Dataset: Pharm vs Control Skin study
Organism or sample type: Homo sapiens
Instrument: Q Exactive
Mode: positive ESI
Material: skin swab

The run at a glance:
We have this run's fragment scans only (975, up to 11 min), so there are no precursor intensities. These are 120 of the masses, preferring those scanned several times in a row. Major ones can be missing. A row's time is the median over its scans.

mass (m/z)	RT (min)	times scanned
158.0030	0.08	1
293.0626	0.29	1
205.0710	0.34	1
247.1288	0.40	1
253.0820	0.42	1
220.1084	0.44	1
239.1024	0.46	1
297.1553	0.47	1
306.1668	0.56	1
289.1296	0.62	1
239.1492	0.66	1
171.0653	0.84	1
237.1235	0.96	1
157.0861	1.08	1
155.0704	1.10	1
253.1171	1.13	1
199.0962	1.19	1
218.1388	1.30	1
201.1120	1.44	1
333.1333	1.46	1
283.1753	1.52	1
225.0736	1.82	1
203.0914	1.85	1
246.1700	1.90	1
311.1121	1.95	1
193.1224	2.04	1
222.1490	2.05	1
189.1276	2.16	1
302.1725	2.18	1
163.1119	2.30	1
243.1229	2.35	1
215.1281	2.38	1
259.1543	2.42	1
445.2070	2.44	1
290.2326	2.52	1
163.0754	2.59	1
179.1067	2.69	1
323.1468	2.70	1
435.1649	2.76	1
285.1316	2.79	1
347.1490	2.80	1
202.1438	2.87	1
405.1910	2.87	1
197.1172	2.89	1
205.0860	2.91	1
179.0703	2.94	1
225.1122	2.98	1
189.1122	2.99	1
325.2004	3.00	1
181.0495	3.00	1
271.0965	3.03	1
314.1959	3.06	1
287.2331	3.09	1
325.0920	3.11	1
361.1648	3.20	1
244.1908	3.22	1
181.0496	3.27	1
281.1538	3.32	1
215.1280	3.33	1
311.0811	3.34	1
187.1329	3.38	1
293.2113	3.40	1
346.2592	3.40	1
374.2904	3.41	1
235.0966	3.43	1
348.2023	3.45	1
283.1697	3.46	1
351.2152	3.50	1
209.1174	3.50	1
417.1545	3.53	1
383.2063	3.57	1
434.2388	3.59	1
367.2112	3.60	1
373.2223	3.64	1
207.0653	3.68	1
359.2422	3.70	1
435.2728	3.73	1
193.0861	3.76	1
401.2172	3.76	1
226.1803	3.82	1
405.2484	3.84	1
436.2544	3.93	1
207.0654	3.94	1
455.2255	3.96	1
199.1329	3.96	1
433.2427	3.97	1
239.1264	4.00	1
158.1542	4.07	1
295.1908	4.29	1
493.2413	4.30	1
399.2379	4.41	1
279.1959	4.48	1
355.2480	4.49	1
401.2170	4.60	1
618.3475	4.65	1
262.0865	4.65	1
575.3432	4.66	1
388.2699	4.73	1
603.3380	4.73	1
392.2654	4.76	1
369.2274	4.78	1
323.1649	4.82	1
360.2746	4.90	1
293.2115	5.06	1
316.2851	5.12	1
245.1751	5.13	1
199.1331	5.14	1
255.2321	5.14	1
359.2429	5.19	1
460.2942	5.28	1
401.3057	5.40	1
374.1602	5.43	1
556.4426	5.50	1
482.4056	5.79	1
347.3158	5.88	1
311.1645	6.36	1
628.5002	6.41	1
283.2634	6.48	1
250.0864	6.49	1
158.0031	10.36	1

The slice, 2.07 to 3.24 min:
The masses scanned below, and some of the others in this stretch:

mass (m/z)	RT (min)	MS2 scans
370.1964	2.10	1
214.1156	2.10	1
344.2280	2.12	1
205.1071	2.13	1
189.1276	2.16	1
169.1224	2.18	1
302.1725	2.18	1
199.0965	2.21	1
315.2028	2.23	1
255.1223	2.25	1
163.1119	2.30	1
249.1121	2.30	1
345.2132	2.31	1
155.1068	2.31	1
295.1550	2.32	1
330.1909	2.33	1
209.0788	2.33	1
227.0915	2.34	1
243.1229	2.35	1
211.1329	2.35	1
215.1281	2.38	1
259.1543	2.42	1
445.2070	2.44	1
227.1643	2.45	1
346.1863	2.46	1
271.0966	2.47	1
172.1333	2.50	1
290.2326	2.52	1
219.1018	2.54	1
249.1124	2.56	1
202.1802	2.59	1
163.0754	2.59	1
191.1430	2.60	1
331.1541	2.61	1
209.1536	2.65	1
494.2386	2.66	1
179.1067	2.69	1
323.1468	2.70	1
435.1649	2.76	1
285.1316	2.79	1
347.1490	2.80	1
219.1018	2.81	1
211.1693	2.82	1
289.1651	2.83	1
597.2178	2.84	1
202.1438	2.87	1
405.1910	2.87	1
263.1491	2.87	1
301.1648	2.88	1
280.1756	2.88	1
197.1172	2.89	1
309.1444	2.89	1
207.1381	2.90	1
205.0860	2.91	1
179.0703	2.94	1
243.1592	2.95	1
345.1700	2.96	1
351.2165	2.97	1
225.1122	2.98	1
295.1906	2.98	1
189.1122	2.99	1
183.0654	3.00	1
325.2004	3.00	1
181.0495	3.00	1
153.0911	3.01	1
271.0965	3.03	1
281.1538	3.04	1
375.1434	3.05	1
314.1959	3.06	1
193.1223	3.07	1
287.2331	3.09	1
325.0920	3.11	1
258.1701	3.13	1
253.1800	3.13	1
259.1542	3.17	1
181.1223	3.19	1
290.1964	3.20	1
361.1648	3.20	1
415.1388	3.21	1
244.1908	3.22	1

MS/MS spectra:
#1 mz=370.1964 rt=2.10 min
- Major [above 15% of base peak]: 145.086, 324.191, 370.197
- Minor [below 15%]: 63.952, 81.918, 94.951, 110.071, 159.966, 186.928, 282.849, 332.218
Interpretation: Precursor loses CH2O2 to 324.191. Small ions: 145.086 C7H13O3+, 110.071 C5H8N3+.

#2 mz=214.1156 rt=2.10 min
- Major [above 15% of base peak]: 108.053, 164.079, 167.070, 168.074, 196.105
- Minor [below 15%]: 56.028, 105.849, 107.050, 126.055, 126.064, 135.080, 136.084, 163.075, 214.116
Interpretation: Precursor loses H2O to 196.105, C2H6O to 168.074. The ion is C11H17O4+. The selected precursor is its M+1 isotope peak.

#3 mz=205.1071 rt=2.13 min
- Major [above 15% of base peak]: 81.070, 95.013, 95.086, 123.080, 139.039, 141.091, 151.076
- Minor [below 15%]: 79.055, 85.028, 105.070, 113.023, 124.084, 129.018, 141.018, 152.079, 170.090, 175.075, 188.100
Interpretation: Precursor loses 3 H2O to 151.076, CH2O2 + H2O to 141.091. Likely formula C9H16O5 ([M+H]+, ion C9H17O5+). This scan alone may not settle the call. Confidence 0.92.

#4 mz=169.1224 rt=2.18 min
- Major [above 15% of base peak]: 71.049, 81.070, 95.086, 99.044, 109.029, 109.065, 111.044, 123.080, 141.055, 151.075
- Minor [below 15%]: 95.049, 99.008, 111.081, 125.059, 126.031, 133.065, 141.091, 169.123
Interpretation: Likely formula C10H16O2 ([M+H]+, ion C10H17O2+). Confidence 0.84.

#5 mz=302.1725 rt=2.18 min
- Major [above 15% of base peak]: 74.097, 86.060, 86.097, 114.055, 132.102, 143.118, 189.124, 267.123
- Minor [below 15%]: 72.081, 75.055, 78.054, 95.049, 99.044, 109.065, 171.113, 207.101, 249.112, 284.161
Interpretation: Small ions: 143.118 C7H15N2O+, 132.102 C6H14NO2+, 114.055 C5H8NO2+, 86.097 C5H12N+, 86.060 C4H8NO+.

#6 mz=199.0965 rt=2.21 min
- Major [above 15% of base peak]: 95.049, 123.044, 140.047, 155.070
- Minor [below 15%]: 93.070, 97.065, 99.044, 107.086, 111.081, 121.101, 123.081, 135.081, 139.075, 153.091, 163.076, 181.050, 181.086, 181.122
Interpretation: Precursor loses H2O to 181.086, 2 H2O to 163.076, CH2O2 + H2O to 135.081. Likely formula C10H14O4 ([M+H]+, ion C10H15O4+). This scan alone may not settle the call. Confidence 0.80.

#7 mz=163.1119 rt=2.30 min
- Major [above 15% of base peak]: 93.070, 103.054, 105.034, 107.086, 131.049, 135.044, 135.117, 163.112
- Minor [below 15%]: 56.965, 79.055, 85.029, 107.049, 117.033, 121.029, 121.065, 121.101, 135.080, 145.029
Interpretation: Precursor loses CO to 135.117, C2H4 to 135.080, C2H2O to 121.101, C4H8 to 107.049. The ion is C11H15O+. Confidence 1.00.
Ranked candidates for C11H16O2 [M+H-H2O]+:
Dihydroactinidiolide, CC1(C)CCCC2(C)OC(=O)C=C12: 0.04
3-hydroxy-3,7-dimethyl-2,3a,4,7a-tetrahydro-1H-inden-5-one, CC1=CC(=O)CC2C1CCC2(C)O: 0.04
CCC(O)C=CC=CC=CC(C)=O (in silico): 0.03
other: 0.89

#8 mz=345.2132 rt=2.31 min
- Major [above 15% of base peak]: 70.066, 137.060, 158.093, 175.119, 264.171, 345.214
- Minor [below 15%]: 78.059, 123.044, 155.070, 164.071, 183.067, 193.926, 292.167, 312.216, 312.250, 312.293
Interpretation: Likely formula C15H28N4O5 ([M+H]+, ion C15H29N4O5+). This scan alone may not settle the call. Confidence 0.84.
Ranked candidates for C15H28N4O5 [M+H]+:
N=C(N)NCCCC(NC(=O)CCCCCCCC(=O)O)C(=O)O (in silico): 0.15
other: 0.85

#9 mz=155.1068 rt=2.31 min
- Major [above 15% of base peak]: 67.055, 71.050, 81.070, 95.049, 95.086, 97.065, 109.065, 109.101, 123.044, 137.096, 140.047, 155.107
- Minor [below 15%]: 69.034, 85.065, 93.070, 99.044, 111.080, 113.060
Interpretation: Precursor loses H2O to 137.096, CH2O2 to 109.101, C2H6O to 109.065, C2H4O2 to 95.086. Likely formula C9H14O2 ([M+H]+, ion C9H15O2+). Confidence 0.83.

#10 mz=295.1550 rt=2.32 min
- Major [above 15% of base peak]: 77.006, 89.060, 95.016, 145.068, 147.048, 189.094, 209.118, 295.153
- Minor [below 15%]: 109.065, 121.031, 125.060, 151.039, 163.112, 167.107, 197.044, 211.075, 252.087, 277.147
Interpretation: Small ions: 167.107 C10H15O2+, 163.112 C11H15O+, 125.060 C7H9O2+, 109.065 C7H9O+, 89.060 C4H9O2+.

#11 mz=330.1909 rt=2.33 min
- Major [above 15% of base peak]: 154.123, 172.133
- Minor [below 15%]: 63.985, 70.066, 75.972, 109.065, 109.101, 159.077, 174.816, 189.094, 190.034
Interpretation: [M+H]+ of C16H27NO6; best candidate, uncertain: Gabapentin enacarbil, CC(OC(=O)NCC1(CC(=O)O)CCCCC1)OC(=O)C(C)C. Confidence 0.66.
Ranked candidates for C16H27NO6 [M+H]+:
Gabapentin enacarbil, CC(OC(=O)NCC1(CC(=O)O)CCCCC1)OC(=O)C(C)C: 0.66
other: 0.34

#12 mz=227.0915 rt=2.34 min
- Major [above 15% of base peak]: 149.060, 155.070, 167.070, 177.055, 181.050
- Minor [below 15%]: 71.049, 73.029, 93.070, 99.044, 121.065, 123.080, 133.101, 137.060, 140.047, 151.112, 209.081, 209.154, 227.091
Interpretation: Precursor loses H2O to 209.081, C2H6O to 181.050, C2H4O2 to 167.070. Likely formula C11H14O5 ([M+H]+, ion C11H15O5+). This scan alone may not settle the call. Confidence 0.92.

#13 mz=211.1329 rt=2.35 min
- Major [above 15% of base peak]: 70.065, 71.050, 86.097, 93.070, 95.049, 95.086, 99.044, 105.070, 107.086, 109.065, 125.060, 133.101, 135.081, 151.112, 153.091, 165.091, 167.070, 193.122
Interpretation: Precursor loses H2O to 193.122, C2H6O to 165.091, C2H4O2 to 151.112. Small ions: 135.081 C9H11O+, 133.101 C10H13+, 109.065 C7H9O+, 99.044 C5H7O2+, 86.097 C5H12N+.

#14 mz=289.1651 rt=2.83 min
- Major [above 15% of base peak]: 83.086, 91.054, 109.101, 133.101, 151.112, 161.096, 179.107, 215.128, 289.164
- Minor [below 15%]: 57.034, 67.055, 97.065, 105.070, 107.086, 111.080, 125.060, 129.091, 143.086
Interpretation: Precursor loses C6H12O6 to 109.101. Tentatively the lipid MG 11:2;O2 (C14H24O6, [M+H]+). Confidence 0.54.

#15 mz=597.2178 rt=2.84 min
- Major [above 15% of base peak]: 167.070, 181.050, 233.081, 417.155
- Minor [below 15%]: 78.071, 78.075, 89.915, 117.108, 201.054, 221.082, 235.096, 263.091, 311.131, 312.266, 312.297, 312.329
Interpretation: Precursor loses C6H12O6 to 417.155. Tentatively COc1cc(C(=O)C2COC(c3cc(OC)c(OC4OC(CO)C(O)C(O)C4O)c(OC)c3)C2CO)cc(OC)c1O or a related isomer (C28H36O14, [M+H]+). Confidence 0.51.

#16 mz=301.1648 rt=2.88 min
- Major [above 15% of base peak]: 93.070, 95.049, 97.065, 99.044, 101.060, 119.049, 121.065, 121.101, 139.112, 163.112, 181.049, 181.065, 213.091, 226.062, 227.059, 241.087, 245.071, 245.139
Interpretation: Precursor loses C6H10O5 to 139.112, C6H12O6 to 121.101. Ion formula probably C15H25O6+. Confidence 0.62.
Ranked candidates for C15H24O6 [M+H]+:
CC=COC1C(C2COC(C)(C)O2)OC2OC(C)(C)OC21: 0.15
C=CCOC1C(C2COC(C)(C)O2)OC2OC(C)(C)OC21: 0.12
C=CCOC1OC(C2COC(C)(C)O2)C2OC(C)(C)OC12: 0.03
other: 0.70

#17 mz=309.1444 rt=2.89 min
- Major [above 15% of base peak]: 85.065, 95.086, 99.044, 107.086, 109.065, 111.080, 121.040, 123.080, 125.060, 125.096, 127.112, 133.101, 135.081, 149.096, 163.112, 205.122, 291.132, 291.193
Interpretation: Likely formula C15H20N2O5 ([M+H]+, ion C15H21N2O5+). This scan alone may not settle the call. Confidence 0.89.

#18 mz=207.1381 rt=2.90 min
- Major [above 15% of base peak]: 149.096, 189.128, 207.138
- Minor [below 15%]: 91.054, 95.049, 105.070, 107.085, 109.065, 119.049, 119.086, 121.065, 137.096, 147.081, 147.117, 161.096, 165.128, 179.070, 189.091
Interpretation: Precursor loses H2O to 189.128, C2H2O to 165.128, C2H6O to 161.096, C2H4O2 to 147.117. Likely formula C13H18O2 ([M+H]+, ion C13H19O2+). Confidence 0.79.
Ranked candidates for C13H18O2 [M+H]+:
4-Oxo-b-ionone, CC(=O)C=CC1=C(C)C(=O)CCC1(C)C: 0.07
CC1=CCC2(O1)C(C)=CC(=O)CC2(C)C: 0.06
3,5,5-trimethyl-4-[(E)-3-oxobut-1-enyl]cyclohex-3-en-1-one, CC(=O)C=CC1=C(C)CC(=O)CC1(C)C: 0.05
other: 0.82

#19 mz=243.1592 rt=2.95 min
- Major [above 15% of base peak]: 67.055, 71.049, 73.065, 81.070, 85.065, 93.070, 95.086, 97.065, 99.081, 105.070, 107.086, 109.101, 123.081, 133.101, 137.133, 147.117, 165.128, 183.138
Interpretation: Precursor loses C2H4O2 to 183.138. Likely formula C13H22O4 ([M+H]+, ion C13H23O4+). Confidence 0.90.

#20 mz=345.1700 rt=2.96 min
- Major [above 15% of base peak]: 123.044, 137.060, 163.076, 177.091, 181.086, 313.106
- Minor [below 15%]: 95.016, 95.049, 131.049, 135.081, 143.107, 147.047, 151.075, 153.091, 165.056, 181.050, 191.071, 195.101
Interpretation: Likely formula C20H24O5 ([M+H]+, ion C20H25O5+). Confidence 0.85.

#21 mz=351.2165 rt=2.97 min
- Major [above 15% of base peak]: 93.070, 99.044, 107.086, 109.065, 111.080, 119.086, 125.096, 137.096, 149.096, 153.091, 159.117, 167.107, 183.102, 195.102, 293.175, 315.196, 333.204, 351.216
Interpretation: Precursor loses 2 H2O to 315.196. Likely formula C20H30O5 ([M+H]+, ion C20H31O5+). Confidence 0.72.

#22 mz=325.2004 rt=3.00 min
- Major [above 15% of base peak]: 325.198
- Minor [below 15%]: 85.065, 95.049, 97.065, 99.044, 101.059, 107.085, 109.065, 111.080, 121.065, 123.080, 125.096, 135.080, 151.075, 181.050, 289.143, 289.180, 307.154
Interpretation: Precursor loses 2 H2O to 289.180. Small ions: 135.080 C9H11O+, 121.065 C8H9O+, 111.080 C7H11O+, 109.065 C7H9O+, 99.044 C5H7O2+. Formula candidates: C18H29O5+, score 0.81.

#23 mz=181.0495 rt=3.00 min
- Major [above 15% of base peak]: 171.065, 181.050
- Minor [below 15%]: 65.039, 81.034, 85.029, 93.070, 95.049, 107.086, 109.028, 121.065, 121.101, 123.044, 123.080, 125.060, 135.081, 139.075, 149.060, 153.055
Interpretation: Precursor loses CO to 153.055, C3H2O3 to 95.049. The ion is C9H9O4+. Confidence 1.00.

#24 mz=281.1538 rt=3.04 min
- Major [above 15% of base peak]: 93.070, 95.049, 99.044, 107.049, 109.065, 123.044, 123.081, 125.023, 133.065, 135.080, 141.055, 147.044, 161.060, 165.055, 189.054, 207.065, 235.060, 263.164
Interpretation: Ion formula probably C19H21O2+. Confidence 0.56.

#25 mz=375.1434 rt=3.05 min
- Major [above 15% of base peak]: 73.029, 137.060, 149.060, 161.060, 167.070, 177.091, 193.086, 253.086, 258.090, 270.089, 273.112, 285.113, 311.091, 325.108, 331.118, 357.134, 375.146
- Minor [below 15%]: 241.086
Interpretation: Precursor loses H2O to 357.134. Tentatively COc1cc(C2Oc3c(OC)cc(C(=O)CCO)cc3C2CO)ccc1O or a related isomer (C20H22O7, [M+H]+). Confidence 0.51.
Ranked candidates for C20H22O7 [M+H]+:
COc1cc(C2Oc3c(OC)cc(C(=O)CCO)cc3C2CO)ccc1O: 0.36
other: 0.64

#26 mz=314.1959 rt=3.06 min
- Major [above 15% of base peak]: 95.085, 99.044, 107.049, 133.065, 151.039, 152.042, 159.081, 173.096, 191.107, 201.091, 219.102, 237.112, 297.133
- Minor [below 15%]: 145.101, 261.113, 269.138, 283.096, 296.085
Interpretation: Precursor loses C2H7N to 269.138. Small ions: 145.101 C11H13+, 107.049 C7H7O+, 99.044 C5H7O2+, 95.085 C7H11+. Formula candidates: C16H28NO5+, score 0.25.

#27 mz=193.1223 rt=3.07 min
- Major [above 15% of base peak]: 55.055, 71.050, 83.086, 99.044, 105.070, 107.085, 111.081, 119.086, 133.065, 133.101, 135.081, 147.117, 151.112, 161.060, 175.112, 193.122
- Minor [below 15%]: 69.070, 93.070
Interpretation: Precursor loses H2O to 175.112, C2H2O to 151.112, CH2O2 to 147.117, C2H4O2 to 133.101. The ion is C12H17O2+. Confidence 0.99.

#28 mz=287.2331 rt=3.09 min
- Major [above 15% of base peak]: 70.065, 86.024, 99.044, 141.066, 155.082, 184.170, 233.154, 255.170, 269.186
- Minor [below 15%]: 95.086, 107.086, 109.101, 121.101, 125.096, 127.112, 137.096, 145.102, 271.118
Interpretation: Ion formula probably C15H31N2O3+. Confidence 0.50.
Ranked candidates for C15H30N2O3 [M+H]+:
carboxymethyl-dimethyl-[3-(octanoylamino)propyl]azanium, CCCCCCCC(=O)NCCC[N+](C)(C)CC(=O)[O-]: 0.13
other: 0.87

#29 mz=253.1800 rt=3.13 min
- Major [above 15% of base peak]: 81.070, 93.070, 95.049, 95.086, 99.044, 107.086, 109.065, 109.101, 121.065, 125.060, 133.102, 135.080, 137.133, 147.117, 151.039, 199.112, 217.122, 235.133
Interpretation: Likely formula C15H24O3 ([M+H]+, ion C15H25O3+). Confidence 0.88.

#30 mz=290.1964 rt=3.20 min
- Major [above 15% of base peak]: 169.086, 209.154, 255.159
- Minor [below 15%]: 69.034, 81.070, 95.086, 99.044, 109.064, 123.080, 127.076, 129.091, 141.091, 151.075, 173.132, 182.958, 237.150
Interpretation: Precursor loses H2O + NH3 to 255.159. Likely formula C14H24O5 ([M+NH4]+, ion C14H28NO5+). Much of the strong signal is not assigned to this ion.

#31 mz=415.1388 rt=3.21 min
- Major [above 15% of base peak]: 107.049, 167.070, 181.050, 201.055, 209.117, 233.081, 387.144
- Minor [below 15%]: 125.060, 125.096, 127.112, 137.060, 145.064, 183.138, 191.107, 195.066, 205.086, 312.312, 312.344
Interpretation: Precursor loses CO to 387.144. Likely formula C22H22O8 ([M+H]+, ion C22H23O8+). Confidence 0.73.
Ranked candidates for C22H22O8 [M+H]+:
COc1cc(C=C(C=O)C(C=O)=Cc2cc(OC)c(O)c(OC)c2)cc(OC)c1O: 0.35
other: 0.65

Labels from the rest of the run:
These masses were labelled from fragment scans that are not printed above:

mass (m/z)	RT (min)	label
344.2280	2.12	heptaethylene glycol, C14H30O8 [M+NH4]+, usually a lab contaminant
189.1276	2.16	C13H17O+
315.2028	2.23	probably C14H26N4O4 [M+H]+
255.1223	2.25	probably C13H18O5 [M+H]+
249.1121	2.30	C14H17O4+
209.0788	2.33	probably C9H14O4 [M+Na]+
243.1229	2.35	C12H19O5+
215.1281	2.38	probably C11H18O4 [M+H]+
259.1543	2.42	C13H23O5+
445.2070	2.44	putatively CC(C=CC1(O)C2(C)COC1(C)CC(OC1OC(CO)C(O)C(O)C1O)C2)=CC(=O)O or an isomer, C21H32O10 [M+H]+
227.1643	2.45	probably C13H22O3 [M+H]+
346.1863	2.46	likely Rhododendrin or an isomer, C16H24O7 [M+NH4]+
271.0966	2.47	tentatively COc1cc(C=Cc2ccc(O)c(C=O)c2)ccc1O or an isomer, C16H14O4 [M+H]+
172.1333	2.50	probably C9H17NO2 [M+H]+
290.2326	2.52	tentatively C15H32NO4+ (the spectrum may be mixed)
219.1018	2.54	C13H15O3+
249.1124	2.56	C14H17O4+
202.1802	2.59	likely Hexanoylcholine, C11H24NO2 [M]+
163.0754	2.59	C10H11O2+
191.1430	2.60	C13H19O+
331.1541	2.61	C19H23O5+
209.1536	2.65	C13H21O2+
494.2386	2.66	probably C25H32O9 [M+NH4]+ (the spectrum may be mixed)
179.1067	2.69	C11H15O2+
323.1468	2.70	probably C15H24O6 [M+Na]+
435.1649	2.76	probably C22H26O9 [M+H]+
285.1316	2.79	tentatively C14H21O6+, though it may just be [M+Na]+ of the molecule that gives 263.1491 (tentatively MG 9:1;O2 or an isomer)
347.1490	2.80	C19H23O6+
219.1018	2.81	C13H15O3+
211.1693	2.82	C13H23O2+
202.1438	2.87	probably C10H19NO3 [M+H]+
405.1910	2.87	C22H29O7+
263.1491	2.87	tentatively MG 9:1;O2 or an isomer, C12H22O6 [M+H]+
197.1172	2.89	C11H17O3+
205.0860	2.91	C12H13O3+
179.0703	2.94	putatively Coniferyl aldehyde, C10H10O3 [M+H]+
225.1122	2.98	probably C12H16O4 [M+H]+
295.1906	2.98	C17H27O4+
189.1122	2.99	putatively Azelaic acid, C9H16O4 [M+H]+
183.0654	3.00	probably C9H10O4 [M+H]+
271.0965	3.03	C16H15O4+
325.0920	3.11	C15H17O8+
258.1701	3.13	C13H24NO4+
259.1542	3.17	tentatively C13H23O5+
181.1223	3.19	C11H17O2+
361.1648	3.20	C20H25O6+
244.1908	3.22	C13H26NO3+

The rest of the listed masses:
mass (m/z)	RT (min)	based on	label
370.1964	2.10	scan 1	unlabelled
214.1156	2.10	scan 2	perhaps an isotope peak of C11H17O4+
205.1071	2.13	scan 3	probably C9H16O5 [M+H]+
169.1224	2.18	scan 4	probably C10H16O2 [M+H]+
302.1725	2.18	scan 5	unlabelled
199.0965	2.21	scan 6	probably C10H14O4 [M+H]+
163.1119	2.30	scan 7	C11H15O+
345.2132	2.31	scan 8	probably C15H28N4O5 [M+H]+
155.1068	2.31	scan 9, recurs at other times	probably C9H14O2 [M+H]+ (perhaps background, or a peak's tail)
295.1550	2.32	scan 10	unlabelled
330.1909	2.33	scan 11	tentatively Gabapentin enacarbil, C16H27NO6 [M+H]+
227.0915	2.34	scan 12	probably C11H14O5 [M+H]+
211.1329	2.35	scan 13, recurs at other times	unlabelled (perhaps background, or a peak's tail)
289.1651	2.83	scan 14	tentatively MG 11:2;O2, C14H24O6 [M+H]+
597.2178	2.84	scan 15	tentatively COc1cc(C(=O)C2COC(c3cc(OC)c(OC4OC(CO)C(O)C(O)C4O)c(OC)c3)C2CO)cc(OC)c1O or an isomer, C28H36O14 [M+H]+
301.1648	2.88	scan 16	tentatively C15H25O6+
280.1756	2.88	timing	probably [M+NH4]+ of the molecule that gives 263.1491 (tentatively MG 9:1;O2 or an isomer)
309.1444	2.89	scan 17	probably C15H20N2O5 [M+H]+
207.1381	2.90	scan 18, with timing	probably [M+H-2H2O]+ of the molecule that gives 243.1592 (C13H22O4)
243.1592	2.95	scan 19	probably C13H22O4 [M+H]+
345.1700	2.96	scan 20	probably C20H24O5 [M+H]+
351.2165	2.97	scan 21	probably C20H30O5 [M+H]+
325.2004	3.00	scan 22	unlabelled
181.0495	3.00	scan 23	C9H9O4+
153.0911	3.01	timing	probably [M+H-2H2O]+ of the molecule that gives 189.1122 (putatively Azelaic acid)
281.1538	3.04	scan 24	tentatively C19H21O2+
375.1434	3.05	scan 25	tentatively COc1cc(C2Oc3c(OC)cc(C(=O)CCO)cc3C2CO)ccc1O or an isomer, C20H22O7 [M+H]+
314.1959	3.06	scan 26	unlabelled
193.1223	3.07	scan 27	C12H17O2+
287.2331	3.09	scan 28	tentatively C15H31N2O3+
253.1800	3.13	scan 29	probably C15H24O3 [M+H]+
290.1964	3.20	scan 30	probably C14H24O5 [M+NH4]+ (the spectrum may be mixed)
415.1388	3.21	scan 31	probably C22H22O8 [M+H]+

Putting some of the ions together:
- At 2.87 min, 2 masses probably come from one molecule, tentatively MG 9:1;O2 or an isomer (C12H22O6): 263.1491 [M+H]+ and 280.1756 [M+NH4]+.
- At 2.95 min, 2 masses probably come from one molecule, C13H22O4: 243.1592 [M+H]+ and 207.1381 [M+H-2H2O]+.
- At 2.99 min, 2 masses probably come from one molecule, putatively Azelaic acid (C9H16O4): 189.1122 [M+H]+ and 153.0911 [M+H-2H2O]+.